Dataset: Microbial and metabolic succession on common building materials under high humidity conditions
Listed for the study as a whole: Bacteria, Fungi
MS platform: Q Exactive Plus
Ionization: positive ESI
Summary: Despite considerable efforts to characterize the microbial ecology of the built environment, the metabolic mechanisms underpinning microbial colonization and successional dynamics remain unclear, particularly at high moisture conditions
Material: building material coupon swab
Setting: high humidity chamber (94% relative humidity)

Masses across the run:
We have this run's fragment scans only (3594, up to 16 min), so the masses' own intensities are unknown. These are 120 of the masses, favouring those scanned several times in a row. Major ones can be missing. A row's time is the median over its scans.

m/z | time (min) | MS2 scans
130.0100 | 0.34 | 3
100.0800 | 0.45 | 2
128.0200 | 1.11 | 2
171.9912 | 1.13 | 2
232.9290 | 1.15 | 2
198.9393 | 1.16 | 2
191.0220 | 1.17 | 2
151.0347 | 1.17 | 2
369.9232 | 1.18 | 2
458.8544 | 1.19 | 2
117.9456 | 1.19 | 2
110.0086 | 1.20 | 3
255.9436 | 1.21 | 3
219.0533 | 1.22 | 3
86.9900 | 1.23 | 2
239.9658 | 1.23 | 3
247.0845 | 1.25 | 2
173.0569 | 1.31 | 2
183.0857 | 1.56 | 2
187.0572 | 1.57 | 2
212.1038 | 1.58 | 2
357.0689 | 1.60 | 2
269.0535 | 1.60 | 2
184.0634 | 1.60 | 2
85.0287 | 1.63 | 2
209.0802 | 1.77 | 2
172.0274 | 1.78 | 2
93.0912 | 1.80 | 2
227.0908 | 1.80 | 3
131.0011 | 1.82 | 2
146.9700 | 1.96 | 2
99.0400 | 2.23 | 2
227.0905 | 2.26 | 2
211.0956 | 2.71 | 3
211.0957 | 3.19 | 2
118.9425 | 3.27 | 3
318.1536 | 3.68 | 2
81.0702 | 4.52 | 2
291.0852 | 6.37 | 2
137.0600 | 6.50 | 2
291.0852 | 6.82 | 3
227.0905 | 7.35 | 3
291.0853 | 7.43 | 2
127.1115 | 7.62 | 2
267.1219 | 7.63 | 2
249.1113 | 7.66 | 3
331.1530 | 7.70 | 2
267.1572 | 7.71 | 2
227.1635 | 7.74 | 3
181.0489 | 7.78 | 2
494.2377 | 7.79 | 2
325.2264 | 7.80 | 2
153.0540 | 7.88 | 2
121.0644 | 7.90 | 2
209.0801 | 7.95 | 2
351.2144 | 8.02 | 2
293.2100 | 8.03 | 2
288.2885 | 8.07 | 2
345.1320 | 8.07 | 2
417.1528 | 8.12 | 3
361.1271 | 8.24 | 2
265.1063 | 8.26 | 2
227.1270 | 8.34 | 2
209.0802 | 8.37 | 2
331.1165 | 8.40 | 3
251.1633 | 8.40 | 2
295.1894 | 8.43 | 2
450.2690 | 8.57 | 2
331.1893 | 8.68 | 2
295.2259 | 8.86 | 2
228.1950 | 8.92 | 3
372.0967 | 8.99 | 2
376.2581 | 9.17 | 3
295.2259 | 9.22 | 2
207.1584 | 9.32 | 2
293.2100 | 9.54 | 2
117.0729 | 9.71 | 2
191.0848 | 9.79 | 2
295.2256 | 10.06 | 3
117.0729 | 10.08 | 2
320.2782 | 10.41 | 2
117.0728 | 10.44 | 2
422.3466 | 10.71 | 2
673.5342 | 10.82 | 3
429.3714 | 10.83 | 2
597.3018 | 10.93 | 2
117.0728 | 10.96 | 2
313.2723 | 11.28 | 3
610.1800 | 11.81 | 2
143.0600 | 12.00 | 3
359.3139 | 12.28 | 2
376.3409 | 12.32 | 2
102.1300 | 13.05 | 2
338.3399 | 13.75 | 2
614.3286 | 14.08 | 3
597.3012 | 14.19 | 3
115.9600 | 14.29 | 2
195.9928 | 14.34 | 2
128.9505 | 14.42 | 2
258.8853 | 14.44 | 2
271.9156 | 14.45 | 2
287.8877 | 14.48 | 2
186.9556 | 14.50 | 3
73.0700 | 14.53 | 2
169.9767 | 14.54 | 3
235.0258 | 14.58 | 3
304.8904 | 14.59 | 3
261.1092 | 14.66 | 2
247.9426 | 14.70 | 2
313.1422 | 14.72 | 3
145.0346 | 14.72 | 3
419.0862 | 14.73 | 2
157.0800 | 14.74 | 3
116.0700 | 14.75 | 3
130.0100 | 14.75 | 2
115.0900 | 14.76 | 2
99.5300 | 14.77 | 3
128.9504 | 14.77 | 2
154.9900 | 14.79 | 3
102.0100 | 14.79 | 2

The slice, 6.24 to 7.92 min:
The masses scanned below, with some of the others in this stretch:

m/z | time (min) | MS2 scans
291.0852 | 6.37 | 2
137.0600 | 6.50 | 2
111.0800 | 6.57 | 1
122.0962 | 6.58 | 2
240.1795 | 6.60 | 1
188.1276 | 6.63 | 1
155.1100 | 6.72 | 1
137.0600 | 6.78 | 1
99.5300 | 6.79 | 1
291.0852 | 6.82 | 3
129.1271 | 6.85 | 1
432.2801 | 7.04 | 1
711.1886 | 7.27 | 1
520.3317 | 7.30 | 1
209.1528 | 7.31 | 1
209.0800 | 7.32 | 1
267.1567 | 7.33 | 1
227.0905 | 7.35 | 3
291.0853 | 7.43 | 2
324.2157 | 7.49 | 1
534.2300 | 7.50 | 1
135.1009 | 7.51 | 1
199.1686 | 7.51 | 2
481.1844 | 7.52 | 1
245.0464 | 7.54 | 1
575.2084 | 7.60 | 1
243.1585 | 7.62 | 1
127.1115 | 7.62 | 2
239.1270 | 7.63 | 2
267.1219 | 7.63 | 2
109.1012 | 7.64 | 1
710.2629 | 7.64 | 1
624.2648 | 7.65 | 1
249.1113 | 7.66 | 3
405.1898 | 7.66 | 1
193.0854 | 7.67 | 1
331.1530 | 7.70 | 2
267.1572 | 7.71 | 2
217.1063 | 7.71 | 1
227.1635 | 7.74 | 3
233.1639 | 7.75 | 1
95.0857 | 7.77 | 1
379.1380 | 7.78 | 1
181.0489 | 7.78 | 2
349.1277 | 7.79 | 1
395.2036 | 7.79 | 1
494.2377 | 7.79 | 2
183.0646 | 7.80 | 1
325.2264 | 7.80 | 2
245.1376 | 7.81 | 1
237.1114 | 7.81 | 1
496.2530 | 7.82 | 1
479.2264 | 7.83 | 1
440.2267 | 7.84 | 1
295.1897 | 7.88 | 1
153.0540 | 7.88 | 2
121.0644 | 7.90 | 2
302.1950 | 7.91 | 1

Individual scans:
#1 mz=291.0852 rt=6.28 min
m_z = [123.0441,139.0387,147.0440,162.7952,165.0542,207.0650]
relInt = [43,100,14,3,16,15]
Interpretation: Neutral formula C15H14O6 ([M+H]+); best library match epicatechin, SMILES Oc1cc(O)c2c(c1)OC(c1ccc(O)c(O)c1)C(O)C2. Alternative with the same formula: 3`,4,4`,5,7-Pentahydroxyflavan (Oc1cc(O)c2c(c1)OC(c1ccc(O)c(O)c1)CC2O).

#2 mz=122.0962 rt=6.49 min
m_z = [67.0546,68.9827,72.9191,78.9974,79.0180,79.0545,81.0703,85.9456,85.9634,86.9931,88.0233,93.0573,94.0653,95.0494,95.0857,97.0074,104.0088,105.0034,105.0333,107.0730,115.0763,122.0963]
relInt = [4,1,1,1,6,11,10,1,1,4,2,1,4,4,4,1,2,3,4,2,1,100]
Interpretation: Ion formula C8H12N+; adduct and structure open. Estimated probability 0.93.

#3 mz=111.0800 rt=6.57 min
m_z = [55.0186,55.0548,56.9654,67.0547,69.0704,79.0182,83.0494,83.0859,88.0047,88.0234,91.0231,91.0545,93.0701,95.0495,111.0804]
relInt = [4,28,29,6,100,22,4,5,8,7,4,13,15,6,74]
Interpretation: Ion formula C7H11O+; adduct and structure open. Estimated probability 0.99.

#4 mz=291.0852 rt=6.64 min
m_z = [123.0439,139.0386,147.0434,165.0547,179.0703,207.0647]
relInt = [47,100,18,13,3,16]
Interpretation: C15H14O6, seen as [M+H]+. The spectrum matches epicatechin, Oc1cc(O)c2c(c1)OC(c1ccc(O)c(O)c1)C(O)C2 (MSI level 2). The isomer 3`,4,4`,5,7-Pentahydroxyflavan (Oc1cc(O)c2c(c1)OC(c1ccc(O)c(O)c1)CC2O) fits about as well.

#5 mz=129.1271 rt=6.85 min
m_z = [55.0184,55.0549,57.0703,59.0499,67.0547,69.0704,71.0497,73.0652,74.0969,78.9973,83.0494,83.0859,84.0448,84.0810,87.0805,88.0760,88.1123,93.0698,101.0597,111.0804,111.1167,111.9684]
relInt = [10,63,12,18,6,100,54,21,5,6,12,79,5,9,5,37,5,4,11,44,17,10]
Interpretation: C8H17O+; most likely C8H16O as [M+H]+. No structure assigned. Estimated probability 0.94.
Chance of each structure for C8H16O [M+H]+: 1-Octen-3-ol, C=CC(O)CCCCC, p=0.10; 3,4-dimethylhexanal, CCC(C)C(C)CC=O, p=0.03; something else, p=0.87

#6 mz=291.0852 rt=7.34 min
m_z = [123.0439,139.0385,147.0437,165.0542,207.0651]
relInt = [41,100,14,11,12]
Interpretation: epicatechin, C15H14O6, [M+H]+, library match (level 2). SMILES Oc1cc(O)c2c(c1)OC(c1ccc(O)c(O)c1)C(O)C2 Ambiguous: 3`,4,4`,5,7-Pentahydroxyflavan (Oc1cc(O)c2c(c1)OC(c1ccc(O)c(O)c1)CC2O) fits too.

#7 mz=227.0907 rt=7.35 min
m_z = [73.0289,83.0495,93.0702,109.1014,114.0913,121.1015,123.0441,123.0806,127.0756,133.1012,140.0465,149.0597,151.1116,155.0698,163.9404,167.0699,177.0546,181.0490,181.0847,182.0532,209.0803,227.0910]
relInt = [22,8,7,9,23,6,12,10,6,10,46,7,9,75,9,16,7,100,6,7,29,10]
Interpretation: C11H15O5+; most likely C11H14O5 as [M+H]+. No structure assigned. Estimated probability 0.95. Likely class: Organooxygen compounds.
Chance of each structure for C11H14O5 [M+H]+: COc1cc(C(=O)CCO)cc(OC)c1O, p=0.40; something else, p=0.60

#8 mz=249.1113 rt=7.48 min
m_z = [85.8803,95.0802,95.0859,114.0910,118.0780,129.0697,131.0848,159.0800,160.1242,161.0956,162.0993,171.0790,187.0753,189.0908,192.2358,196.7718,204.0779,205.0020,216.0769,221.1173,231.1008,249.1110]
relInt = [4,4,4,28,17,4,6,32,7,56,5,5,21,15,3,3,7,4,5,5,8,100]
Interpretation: Ion formula C14H17O4+; adduct and structure open. Estimated probability 1.00.

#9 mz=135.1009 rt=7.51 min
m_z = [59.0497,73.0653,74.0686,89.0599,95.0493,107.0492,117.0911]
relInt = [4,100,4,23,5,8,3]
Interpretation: Ion formula C6H15O3+; adduct and structure open. Estimated probability 1.00. Likely class: Organooxygen compounds.

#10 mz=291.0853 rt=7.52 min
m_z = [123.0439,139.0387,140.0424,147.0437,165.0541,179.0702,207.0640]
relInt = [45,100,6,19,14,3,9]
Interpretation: [M+H]+, C15H14O6, c1c(O)cc2c(c1O)CC(O)C(c1ccc(O)c(O)c1)O2, epicatechin [level 2] Ambiguous: 3`,4,4`,5,7-Pentahydroxyflavan (Oc1cc(O)c2c(c1)OC(c1ccc(O)c(O)c1)CC2O) fits too.

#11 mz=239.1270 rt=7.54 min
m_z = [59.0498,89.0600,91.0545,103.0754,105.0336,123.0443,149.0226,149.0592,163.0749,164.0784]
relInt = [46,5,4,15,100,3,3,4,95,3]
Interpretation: C13H19O4+; most likely C13H18O4 as [M+H]+. No structure assigned. Estimated probability 0.99.
Chance of each structure for C13H18O4 [M+H]+: 2-[2-(2-methoxyethoxy)ethoxy]-1-phenylethanone, COCCOCCOCC(=O)c1ccccc1, p=0.14; 1-(2-hydroxypropoxy)propan-2-yl benzoate, CC(O)COCC(C)OC(=O)c1ccccc1, p=0.09; something else, p=0.77

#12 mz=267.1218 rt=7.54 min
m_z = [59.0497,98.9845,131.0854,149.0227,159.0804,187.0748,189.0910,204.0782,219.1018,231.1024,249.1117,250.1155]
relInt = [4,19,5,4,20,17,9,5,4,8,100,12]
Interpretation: C14H19O5+; most likely C14H18O5 as [M+H]+. No structure assigned. Estimated probability 0.94.

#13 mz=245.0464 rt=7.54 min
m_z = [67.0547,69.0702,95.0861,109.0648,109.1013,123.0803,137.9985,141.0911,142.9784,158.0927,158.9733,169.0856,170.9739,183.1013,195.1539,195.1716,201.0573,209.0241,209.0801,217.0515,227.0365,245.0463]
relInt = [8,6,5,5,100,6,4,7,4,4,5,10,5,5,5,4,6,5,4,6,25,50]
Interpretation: Neutral losses: H2O to 227.0365. By mass alone: 141.0911 C8H13O2+, 123.0803 C8H11O+, 109.1013 C8H13+, 69.0702 C5H9+, 67.0547 C5H7+. Tentative formulas, best first: C10H13O5S+, score 0.86. If right, neutral C10H12O5S, [M+H]+. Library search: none.

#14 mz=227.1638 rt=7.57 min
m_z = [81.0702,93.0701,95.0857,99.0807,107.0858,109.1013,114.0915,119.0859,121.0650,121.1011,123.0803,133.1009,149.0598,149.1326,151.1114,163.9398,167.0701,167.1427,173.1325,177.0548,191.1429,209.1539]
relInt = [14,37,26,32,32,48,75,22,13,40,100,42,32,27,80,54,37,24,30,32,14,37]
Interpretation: C13H23O3+; most likely C13H22O3 as [M+H]+. No structure assigned. Estimated probability 0.93.

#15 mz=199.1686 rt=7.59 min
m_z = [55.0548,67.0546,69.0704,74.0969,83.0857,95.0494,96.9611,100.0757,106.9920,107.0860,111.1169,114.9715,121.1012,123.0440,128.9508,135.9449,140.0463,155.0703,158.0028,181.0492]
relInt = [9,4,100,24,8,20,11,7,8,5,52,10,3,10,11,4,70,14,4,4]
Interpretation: C12H23O2+; most likely C12H22O2 as [M+H]+. No structure assigned. Estimated probability 0.95.

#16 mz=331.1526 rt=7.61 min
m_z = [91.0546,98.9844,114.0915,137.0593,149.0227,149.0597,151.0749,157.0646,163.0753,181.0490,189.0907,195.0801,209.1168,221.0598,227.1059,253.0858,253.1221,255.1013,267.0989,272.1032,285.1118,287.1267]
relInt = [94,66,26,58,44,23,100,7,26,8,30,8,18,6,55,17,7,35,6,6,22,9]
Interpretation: C19H23O5+; most likely C19H22O5 as [M+H]+. No structure assigned. Estimated probability 0.94.

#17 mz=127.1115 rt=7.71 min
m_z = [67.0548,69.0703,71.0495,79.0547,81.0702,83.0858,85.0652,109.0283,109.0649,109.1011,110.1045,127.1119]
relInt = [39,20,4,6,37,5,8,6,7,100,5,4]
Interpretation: Ion formula C8H15O+; adduct and structure open. Estimated probability 1.00.

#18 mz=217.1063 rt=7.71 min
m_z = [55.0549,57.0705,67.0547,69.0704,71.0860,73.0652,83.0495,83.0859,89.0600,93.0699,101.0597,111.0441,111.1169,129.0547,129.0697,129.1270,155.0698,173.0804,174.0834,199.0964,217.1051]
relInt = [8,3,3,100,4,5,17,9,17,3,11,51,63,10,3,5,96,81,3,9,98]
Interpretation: Best formula C9H14N4O as [M+Na]+; not identified further.

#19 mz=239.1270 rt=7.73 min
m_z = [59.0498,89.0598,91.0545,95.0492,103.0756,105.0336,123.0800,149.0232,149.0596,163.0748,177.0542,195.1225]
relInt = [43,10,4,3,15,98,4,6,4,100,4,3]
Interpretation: C13H19O4+; most likely C13H18O4 as [M+H]+. No structure assigned. Estimated probability 0.99.
Chance of each structure for C13H18O4 [M+H]+: 2-[2-(2-methoxyethoxy)ethoxy]-1-phenylethanone, COCCOCCOCC(=O)c1ccccc1, p=0.14; 1-(2-hydroxypropoxy)propan-2-yl benzoate, CC(O)COCC(C)OC(=O)c1ccccc1, p=0.09; something else, p=0.77

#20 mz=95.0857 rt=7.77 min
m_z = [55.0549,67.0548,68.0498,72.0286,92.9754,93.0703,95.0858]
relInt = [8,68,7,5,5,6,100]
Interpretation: Ion formula C7H11+; adduct and structure open. Possibly formed in the source. Estimated probability 1.00.

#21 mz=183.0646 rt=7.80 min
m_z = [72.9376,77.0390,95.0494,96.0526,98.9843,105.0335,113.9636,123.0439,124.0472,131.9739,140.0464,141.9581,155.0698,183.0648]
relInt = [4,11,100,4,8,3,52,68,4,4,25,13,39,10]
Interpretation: C9H11O4+; most likely C9H10O4 as [M+H]+. No structure assigned. Estimated probability 0.99. Likely class: Phenols.
Chance of each structure for C9H10O4 [M+H]+: Syringaldehyde, COc1cc(C=O)cc(OC)c1O, p=0.38; something else, p=0.62

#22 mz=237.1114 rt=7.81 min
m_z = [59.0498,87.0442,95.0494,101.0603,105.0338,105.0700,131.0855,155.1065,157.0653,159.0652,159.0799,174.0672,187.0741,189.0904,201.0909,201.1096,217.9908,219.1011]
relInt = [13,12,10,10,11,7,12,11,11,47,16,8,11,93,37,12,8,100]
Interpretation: Ion formula C13H17O4+; adduct and structure open. This ion alone may not settle the call. Estimated probability 0.97.

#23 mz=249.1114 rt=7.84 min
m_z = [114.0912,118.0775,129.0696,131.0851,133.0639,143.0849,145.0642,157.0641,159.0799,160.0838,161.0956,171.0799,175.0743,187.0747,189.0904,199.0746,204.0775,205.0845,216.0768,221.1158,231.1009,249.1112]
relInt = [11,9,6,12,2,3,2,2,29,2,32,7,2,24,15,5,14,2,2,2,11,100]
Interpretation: This mass peaks at the same time as that of scan 12, and together they fit one molecule, C14H18O5, as [M+H]+ there and [M+H-H2O]+ here. So this ion is probably C14H17O4+.

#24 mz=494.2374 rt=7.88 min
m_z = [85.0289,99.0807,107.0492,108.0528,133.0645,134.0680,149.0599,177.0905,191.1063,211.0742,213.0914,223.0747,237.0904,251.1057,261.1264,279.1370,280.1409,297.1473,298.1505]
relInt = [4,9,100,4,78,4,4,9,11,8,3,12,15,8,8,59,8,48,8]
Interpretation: C25H36NO9+; most likely C25H32O9 as [M+NH4]+. No structure assigned. Estimated probability 0.99.

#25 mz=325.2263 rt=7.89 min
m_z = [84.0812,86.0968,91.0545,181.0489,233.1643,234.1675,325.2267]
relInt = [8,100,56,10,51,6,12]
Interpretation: Denatonium, C21H29N2O, [M]+, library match (level 2). SMILES CC[N+](CC)(CC(=O)Nc1c(C)cccc1C)Cc1ccccc1 A positional isomer or stereoisomer could give the same spectrum.

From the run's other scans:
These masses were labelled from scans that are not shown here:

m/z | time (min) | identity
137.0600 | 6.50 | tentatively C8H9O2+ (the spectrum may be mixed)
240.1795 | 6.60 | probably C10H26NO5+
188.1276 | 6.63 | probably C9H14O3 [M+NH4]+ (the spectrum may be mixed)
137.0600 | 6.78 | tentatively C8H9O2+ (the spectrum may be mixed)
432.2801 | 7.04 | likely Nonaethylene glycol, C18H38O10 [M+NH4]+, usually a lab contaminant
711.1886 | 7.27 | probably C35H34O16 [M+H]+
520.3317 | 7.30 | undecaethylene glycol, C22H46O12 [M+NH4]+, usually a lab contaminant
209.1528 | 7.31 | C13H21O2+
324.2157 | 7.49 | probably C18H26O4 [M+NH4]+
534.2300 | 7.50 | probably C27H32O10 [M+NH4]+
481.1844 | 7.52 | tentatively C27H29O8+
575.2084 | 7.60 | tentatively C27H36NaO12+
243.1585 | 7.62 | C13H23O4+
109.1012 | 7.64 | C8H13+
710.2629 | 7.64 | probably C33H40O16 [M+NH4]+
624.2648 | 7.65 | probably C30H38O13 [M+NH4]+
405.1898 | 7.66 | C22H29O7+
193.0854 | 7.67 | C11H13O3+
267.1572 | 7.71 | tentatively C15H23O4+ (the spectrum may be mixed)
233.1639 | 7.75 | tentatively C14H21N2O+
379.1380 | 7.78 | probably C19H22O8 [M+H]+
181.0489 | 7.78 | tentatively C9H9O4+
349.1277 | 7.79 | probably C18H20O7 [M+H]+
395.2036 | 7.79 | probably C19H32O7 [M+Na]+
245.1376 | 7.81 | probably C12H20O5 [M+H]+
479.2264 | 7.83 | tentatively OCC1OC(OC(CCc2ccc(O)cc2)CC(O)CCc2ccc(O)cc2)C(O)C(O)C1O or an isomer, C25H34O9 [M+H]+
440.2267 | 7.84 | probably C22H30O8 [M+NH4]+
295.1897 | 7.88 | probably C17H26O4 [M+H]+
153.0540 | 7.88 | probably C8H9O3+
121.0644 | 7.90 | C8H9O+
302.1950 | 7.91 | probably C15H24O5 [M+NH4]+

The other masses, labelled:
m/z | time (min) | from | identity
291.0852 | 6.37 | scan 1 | putatively epicatechin or an isomer, C15H14O6 [M+H]+
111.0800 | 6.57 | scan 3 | C7H11O+
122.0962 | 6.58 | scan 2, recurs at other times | C8H12N+ (perhaps background, or a peak's tail)
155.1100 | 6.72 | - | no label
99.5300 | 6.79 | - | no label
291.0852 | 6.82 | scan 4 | putatively epicatechin or an isomer, C15H14O6 [M+H]+
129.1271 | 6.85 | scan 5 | probably C8H16O [M+H]+
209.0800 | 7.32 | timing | probably [M+H-H2O]+ of the molecule that gives 227.0905 (C11H14O5)
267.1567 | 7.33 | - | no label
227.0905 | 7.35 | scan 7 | probably C11H14O5 [M+H]+
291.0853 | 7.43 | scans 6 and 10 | putatively epicatechin or an isomer, C15H14O6 [M+H]+
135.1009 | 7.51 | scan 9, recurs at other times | C6H15O3+ (perhaps background, or a peak's tail)
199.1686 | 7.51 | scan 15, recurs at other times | probably C12H22O2 [M+H]+ (perhaps background, or a peak's tail)
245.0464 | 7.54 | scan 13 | no label
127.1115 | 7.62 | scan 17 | C8H15O+
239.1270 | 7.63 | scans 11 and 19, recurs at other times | probably C13H18O4 [M+H]+ (perhaps background, or a peak's tail)
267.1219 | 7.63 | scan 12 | probably C14H18O5 [M+H]+
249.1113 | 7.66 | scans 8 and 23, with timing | probably [M+H-H2O]+ of the molecule that gives 267.1219 (C14H18O5)
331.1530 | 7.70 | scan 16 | probably C19H22O5 [M+H]+
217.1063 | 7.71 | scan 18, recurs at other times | probably C9H14N4O [M+Na]+ (perhaps background, or a peak's tail)
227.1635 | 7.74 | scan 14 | probably C13H22O3 [M+H]+
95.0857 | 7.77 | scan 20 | C7H11+
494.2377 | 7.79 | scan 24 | probably C25H32O9 [M+NH4]+
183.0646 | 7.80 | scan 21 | probably C9H10O4 [M+H]+
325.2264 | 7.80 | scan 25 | putatively Denatonium, C21H29N2O [M]+, usually a lab contaminant
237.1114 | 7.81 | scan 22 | probably C13H17O4+
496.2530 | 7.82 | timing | probably [M+NH4]+ of the molecule that gives 479.2264 (C25H34O9)

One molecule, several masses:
- At 7.35 min, 2 masses probably come from one molecule, C11H14O5: 227.0905 [M+H]+ and 209.0800 [M+H-H2O]+.
- At 7.63 min, 2 masses probably come from one molecule, C14H18O5: 267.1219 [M+H]+ and 249.1113 [M+H-H2O]+.
- At 7.83 min, 2 masses probably come from one molecule, tentatively OCC1OC(OC(CCc2ccc(O)cc2)CC(O)CCc2ccc(O)cc2)C(O)C(O)C1O or an isomer (C25H34O9): 479.2264 [M+H]+ and 496.2530 [M+NH4]+.